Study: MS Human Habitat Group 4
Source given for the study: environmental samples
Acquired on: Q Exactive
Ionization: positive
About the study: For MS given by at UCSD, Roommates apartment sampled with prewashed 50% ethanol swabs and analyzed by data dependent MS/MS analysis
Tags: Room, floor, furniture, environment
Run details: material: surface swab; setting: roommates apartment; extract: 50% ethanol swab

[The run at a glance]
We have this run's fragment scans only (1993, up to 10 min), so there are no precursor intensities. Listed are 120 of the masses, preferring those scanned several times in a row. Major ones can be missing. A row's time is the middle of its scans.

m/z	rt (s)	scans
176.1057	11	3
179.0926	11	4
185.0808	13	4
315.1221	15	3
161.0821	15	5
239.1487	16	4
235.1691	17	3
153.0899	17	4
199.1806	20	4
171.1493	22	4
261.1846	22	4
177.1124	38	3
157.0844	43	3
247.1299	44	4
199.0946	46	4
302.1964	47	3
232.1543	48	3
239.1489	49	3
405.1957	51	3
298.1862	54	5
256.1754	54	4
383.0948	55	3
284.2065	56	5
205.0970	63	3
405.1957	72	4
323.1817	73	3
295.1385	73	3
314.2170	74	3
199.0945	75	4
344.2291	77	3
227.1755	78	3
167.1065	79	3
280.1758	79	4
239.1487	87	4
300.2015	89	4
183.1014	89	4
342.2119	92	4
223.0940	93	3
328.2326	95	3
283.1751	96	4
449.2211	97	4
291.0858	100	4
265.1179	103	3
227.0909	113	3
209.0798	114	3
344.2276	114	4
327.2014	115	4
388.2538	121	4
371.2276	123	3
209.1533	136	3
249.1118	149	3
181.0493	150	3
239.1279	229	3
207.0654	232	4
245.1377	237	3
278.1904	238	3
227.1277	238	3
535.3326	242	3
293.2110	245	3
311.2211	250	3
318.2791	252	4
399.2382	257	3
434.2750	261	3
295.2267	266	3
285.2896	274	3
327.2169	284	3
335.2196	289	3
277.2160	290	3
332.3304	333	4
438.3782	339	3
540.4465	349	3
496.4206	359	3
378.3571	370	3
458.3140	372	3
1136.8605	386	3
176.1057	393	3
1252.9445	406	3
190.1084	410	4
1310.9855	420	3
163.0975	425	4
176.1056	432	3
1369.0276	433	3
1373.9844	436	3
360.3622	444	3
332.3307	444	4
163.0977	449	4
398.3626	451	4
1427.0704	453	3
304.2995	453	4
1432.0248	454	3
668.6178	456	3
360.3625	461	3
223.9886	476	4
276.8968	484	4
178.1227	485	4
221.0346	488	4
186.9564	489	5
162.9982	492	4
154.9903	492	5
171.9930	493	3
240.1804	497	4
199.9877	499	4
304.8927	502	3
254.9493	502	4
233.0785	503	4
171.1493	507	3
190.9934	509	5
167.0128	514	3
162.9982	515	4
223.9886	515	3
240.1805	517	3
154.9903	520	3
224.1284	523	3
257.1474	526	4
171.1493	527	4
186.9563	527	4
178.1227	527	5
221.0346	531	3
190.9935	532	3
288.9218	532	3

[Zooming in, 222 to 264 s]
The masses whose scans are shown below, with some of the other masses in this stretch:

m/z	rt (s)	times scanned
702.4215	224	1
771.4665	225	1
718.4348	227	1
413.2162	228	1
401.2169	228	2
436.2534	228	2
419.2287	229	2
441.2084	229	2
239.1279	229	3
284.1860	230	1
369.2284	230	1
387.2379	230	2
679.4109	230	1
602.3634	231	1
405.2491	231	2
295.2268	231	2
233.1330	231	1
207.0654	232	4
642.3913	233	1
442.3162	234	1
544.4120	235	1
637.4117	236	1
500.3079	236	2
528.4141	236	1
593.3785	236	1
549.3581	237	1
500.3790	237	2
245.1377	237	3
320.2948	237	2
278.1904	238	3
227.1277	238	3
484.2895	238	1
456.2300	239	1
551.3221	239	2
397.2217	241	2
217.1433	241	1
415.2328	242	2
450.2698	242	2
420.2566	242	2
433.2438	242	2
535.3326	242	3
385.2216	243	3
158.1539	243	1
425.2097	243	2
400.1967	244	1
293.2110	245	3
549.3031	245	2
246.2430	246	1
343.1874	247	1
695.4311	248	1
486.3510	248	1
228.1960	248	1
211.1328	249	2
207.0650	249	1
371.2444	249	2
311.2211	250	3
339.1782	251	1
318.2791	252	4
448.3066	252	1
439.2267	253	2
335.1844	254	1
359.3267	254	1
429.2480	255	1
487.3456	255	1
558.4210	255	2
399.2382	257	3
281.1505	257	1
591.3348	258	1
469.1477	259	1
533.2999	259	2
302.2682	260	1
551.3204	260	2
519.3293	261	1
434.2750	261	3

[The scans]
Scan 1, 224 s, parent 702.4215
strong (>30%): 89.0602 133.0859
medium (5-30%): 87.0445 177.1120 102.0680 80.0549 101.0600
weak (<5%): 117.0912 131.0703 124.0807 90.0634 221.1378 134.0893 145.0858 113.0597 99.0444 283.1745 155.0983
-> Fragments with one fitting formula: 101.0600 C5H9O2+, 89.0602 C4H9O2+, 87.0445 C4H7O2+. Formula candidates: C39H60NO10+, score 0.40.

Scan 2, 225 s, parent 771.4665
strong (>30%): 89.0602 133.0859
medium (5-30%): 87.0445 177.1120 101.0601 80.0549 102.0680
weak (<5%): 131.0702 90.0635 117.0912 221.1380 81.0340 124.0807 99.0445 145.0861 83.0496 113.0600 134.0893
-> Fragments with one fitting formula: 101.0601 C5H9O2+, 89.0602 C4H9O2+, 87.0445 C4H7O2+.

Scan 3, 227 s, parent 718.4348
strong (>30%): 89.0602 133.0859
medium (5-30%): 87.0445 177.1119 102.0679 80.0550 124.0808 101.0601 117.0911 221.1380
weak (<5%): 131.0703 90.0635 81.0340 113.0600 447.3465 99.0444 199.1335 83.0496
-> Tentative composition C36H64NO13+.

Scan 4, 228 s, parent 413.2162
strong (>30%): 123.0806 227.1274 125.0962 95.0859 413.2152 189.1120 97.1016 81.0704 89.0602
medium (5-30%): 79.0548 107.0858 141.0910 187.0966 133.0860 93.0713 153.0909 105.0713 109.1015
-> Fragments with one fitting formula: 123.0806 C8H11O+, 97.1016 C7H13+, 95.0859 C7H11+, 89.0602 C4H9O2+, 81.0704 C6H9+. Formula candidates: C21H33O8+, score 0.79. Top candidate: [M+H]+ of C21H32O8.

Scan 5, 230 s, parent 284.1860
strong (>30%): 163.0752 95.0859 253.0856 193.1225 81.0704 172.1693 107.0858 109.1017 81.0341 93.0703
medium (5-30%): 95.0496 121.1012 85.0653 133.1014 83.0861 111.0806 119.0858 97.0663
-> Mass differences fit C3H9NO2 to 193.1225. The ion is C15H26NO4+.

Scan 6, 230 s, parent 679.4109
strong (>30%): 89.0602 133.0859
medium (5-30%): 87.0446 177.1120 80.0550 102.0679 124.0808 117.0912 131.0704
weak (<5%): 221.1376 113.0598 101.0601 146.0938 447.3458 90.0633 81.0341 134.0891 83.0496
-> [M+H]+ of C30H62O16, probably HO-PEG15-OH, OCCOCCOCCOCCOCCOCCOCCOCCOCCOCCOCCOCCOCCOCCOCCO. Class: Organooxygen compounds.
Candidates for C30H62O16 [M+H]+, with the chance of each:
- HO-PEG15-OH, OCCOCCOCCOCCOCCOCCOCCOCCOCCOCCOCCOCCOCCOCCOCCO (0.83)
- something else (0.17)

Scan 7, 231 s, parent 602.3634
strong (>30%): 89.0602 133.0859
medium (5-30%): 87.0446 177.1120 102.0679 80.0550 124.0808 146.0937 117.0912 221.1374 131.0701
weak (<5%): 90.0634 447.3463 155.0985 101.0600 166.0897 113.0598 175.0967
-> Fragments with one fitting formula: 117.0912 C6H13O2+, 89.0602 C4H9O2+, 87.0446 C4H7O2+. Formula candidates: C29H52N3O10+, score 0.19.

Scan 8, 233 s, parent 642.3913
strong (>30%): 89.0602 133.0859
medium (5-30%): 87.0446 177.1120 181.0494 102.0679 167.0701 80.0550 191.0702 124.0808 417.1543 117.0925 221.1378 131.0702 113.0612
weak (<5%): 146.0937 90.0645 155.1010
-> Fragments with one fitting formula: 89.0602 C4H9O2+, 87.0446 C4H7O2+.

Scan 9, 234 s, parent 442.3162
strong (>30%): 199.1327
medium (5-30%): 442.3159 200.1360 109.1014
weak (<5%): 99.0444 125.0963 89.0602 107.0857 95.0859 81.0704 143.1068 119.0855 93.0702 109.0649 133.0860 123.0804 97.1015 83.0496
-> Tentative composition C24H44NO6+.
Candidates for C24H40O6 [M+NH4]+, with the chance of each:
- GEX1Q5, CC(=CC=CC(C)CC1(C)OC1C(C)C(O)C(C)O)C1OC(CC(=O)O)CCC1C (0.05)
- CC(=O)OCC=C1CCC(OC(C)=O)C(C)(CCCC(C)C(O)CC=C(C)C)OC1 (0.04)
- C=C(C)CCC(O)C(C)CCCC1(C)OCC(=CCOC(C)=O)CCC1OC(C)=O (0.03)
- something else (0.88)

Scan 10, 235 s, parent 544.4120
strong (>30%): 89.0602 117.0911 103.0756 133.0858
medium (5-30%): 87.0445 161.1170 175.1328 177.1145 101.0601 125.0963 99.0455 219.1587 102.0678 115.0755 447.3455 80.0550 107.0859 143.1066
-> Fragments with one fitting formula: 117.0911 C6H13O2+, 103.0756 C5H11O2+, 101.0601 C5H9O2+, 89.0602 C4H9O2+, 87.0445 C4H7O2+.

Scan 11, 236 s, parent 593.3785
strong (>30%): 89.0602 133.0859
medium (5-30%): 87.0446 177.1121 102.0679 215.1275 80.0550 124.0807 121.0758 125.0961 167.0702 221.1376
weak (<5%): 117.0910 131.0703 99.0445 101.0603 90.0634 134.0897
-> Fragments with one fitting formula: 121.0758 C7H9N2+, 89.0602 C4H9O2+, 87.0446 C4H7O2+. Formula candidates: C32H53N2O8+, score 0.18.

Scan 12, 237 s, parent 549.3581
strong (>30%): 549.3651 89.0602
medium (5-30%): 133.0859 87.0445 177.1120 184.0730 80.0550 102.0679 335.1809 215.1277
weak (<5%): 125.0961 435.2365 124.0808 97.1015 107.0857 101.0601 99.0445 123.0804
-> Fragments with one fitting formula: 107.0857 C8H11+, 101.0601 C5H9O2+, 97.1015 C7H13+, 89.0602 C4H9O2+, 87.0445 C4H7O2+.

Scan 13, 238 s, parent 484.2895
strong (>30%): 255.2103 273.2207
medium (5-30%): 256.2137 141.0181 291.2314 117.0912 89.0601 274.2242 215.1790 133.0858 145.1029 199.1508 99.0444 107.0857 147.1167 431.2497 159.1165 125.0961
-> Likely Androsterone glucuronide, CC12CCC3C(CCC4CC(OC5OC(C(=O)O)C(O)C(O)C5O)CCC43C)C1CCC2=O or a close isomer (C25H38O8, [M+NH4]+). Class: Steroids and steroid derivatives.

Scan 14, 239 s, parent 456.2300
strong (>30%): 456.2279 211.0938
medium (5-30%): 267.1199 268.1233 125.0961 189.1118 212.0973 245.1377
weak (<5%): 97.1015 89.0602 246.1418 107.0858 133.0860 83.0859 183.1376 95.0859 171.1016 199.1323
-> Fragments with one fitting formula: 107.0858 C8H11+, 97.1015 C7H13+, 95.0859 C7H11+, 89.0602 C4H9O2+, 83.0859 C6H11+.

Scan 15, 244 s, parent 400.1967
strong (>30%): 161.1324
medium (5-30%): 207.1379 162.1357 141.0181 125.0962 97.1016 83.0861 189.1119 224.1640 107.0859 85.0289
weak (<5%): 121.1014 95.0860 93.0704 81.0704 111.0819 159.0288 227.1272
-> Tentatively CC(C)Cc1ccc(C(C)C(=O)OC2OC(C(=O)O)C(O)C(O)C2O)cc1 or a related isomer (C19H26O8, [M+NH4]+). Class: Organooxygen compounds.

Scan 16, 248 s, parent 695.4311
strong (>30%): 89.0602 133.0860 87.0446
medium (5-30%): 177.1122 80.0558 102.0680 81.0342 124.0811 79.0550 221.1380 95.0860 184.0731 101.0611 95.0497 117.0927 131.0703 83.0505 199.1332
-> Fragments with one fitting formula: 95.0860 C7H11+, 89.0602 C4H9O2+, 87.0446 C4H7O2+, 81.0342 C5H5O+, 79.0550 C6H7+.

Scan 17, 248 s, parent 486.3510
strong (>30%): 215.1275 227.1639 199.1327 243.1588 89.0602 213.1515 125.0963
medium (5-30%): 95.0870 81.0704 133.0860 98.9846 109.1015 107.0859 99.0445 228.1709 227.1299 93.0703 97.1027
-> Fragments with one fitting formula: 125.0963 C8H13O+, 109.1015 C8H13+, 107.0859 C8H11+, 89.0602 C4H9O2+, 81.0704 C6H9+.

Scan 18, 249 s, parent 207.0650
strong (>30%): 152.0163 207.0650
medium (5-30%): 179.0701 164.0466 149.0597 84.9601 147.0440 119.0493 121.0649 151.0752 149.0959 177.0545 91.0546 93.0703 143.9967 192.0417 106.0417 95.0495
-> Mass differences fit CO to 179.0701, C2H4O2 to 147.0440, C3H2O3 to 121.0649. The ion is C11H11O4+.

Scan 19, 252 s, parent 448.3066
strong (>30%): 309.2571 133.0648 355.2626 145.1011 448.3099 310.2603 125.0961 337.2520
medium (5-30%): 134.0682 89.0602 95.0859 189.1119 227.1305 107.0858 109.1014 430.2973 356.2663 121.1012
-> Mass differences fit H2O to 430.2973. Ion C26H42NO5+, likely [M+H]+ of C26H41NO5; structure open. Class: Steroids and steroid derivatives.
Candidates for C26H41NO5 [M+H]+, with the chance of each:
- CC(CCC(=O)NCC(=O)O)C1CCC2C3CCC4CC(O)CCC4(C)C3CC(=O)C12C (in silico) (0.15)
- something else (0.85)

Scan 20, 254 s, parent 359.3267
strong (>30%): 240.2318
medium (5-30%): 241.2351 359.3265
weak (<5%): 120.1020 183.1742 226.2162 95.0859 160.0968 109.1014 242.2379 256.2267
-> Likely CCCCCCCCCCCC(=O)NCCC[N+](C)(C)CC(O)CO or a close isomer (C20H43N2O3, [M]+). Class: Fatty Acyls.

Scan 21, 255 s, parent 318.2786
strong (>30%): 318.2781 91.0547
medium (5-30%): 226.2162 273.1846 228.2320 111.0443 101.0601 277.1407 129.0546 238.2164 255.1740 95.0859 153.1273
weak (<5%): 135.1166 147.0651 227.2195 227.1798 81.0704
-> Ion C21H36NO+, likely [M]+ of C21H36NO; structure open.
Candidates for C21H36NO [M]+, with the chance of each:
- CC(=O)CCCCCCCCCC[N+](C)(C)Cc1ccccc1 (in silico) (0.21)
- something else (0.79)

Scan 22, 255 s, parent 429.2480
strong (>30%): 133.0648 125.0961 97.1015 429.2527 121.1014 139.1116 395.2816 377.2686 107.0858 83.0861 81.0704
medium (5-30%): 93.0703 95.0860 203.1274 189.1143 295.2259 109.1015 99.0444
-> The ion is C22H37O8+. A better scan would help confirm this.

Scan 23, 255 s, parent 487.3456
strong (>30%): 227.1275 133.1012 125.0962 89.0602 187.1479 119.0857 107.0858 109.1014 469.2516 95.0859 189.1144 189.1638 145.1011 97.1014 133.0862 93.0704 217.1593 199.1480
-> Fragments with one fitting formula: 125.0962 C8H13O+, 119.0857 C9H11+, 109.1014 C8H13+, 107.0858 C8H11+, 89.0602 C4H9O2+.

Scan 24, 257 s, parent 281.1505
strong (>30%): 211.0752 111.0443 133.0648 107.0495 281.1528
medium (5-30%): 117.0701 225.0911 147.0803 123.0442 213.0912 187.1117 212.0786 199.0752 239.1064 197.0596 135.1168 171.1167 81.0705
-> Tentative composition C19H21O2+.

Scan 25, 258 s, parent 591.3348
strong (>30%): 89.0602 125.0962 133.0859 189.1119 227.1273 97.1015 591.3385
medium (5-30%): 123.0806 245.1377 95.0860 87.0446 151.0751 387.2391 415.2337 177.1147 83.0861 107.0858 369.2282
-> Fragments with one fitting formula: 125.0962 C8H13O+, 123.0806 C8H11O+, 97.1015 C7H13+, 95.0860 C7H11+, 89.0602 C4H9O2+. Formula candidates: C29H51O12+, score 0.16.

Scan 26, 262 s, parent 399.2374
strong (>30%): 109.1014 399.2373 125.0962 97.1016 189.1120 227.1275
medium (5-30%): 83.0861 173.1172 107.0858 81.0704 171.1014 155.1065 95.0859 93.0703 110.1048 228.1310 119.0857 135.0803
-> Ion C21H35O7+, likely [M+H]+ of C21H34O7; structure open.

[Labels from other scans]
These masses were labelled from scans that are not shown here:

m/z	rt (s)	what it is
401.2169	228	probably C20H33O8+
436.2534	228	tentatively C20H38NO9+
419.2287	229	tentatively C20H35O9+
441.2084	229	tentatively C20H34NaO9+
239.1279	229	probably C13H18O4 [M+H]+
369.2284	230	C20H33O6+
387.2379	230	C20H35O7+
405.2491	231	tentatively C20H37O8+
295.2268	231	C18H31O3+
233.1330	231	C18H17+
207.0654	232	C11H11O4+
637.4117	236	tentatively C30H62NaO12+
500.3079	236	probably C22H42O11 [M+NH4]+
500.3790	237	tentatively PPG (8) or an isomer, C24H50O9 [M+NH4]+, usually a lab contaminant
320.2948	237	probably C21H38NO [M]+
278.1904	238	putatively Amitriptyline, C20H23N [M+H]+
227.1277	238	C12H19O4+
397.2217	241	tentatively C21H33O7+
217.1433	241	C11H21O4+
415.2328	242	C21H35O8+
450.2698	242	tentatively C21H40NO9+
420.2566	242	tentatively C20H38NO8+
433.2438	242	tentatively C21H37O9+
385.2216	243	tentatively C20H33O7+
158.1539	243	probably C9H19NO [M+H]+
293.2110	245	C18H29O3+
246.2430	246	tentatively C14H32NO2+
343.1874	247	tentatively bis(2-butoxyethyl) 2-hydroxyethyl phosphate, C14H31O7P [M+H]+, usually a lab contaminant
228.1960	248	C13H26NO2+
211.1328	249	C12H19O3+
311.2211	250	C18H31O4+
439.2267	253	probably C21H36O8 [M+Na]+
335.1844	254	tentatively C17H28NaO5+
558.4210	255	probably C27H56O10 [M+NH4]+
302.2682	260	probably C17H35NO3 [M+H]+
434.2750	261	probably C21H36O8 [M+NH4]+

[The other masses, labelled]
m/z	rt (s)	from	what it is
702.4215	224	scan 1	unlabelled
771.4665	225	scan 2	unlabelled
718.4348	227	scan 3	tentatively C36H64NO13+
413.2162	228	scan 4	unlabelled
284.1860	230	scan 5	C15H26NO4+
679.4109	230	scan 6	likely HO-PEG15-OH, C30H62O16 [M+H]+, usually a lab contaminant
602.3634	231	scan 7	unlabelled
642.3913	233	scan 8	unlabelled
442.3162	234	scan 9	tentatively C24H44NO6+
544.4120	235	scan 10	unlabelled
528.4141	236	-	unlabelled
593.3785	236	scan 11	unlabelled
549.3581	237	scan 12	unlabelled
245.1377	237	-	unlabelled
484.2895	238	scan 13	likely Androsterone glucuronide or an isomer, C25H38O8 [M+NH4]+
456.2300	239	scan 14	unlabelled
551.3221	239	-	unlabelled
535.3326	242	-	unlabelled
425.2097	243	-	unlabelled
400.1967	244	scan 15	tentatively CC(C)Cc1ccc(C(C)C(=O)OC2OC(C(=O)O)C(O)C(O)C2O)cc1 or an isomer, C19H26O8 [M+NH4]+
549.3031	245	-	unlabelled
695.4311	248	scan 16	unlabelled
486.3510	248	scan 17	unlabelled
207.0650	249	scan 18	probably C11H11O4+
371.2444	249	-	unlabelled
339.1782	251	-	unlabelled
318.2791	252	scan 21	probably C21H36NO [M]+
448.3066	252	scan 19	probably C26H41NO5 [M+H]+
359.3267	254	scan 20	likely CCCCCCCCCCCC(=O)NCCC[N+](C)(C)CC(O)CO or an isomer, C20H43N2O3 [M]+, usually a lab contaminant
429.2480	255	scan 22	probably C22H37O8+
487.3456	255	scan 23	unlabelled
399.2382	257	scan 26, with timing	probably [M+H-H2O]+ of the molecule that gives 434.2750 (C21H36O8)
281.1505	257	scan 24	tentatively C19H21O2+
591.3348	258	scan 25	unlabelled
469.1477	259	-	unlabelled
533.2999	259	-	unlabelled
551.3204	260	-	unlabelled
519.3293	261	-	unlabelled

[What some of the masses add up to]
- At 261 s, 2 masses probably come from one molecule, C21H36O8: 434.2750 [M+NH4]+ and 399.2382 [M+H-H2O]+.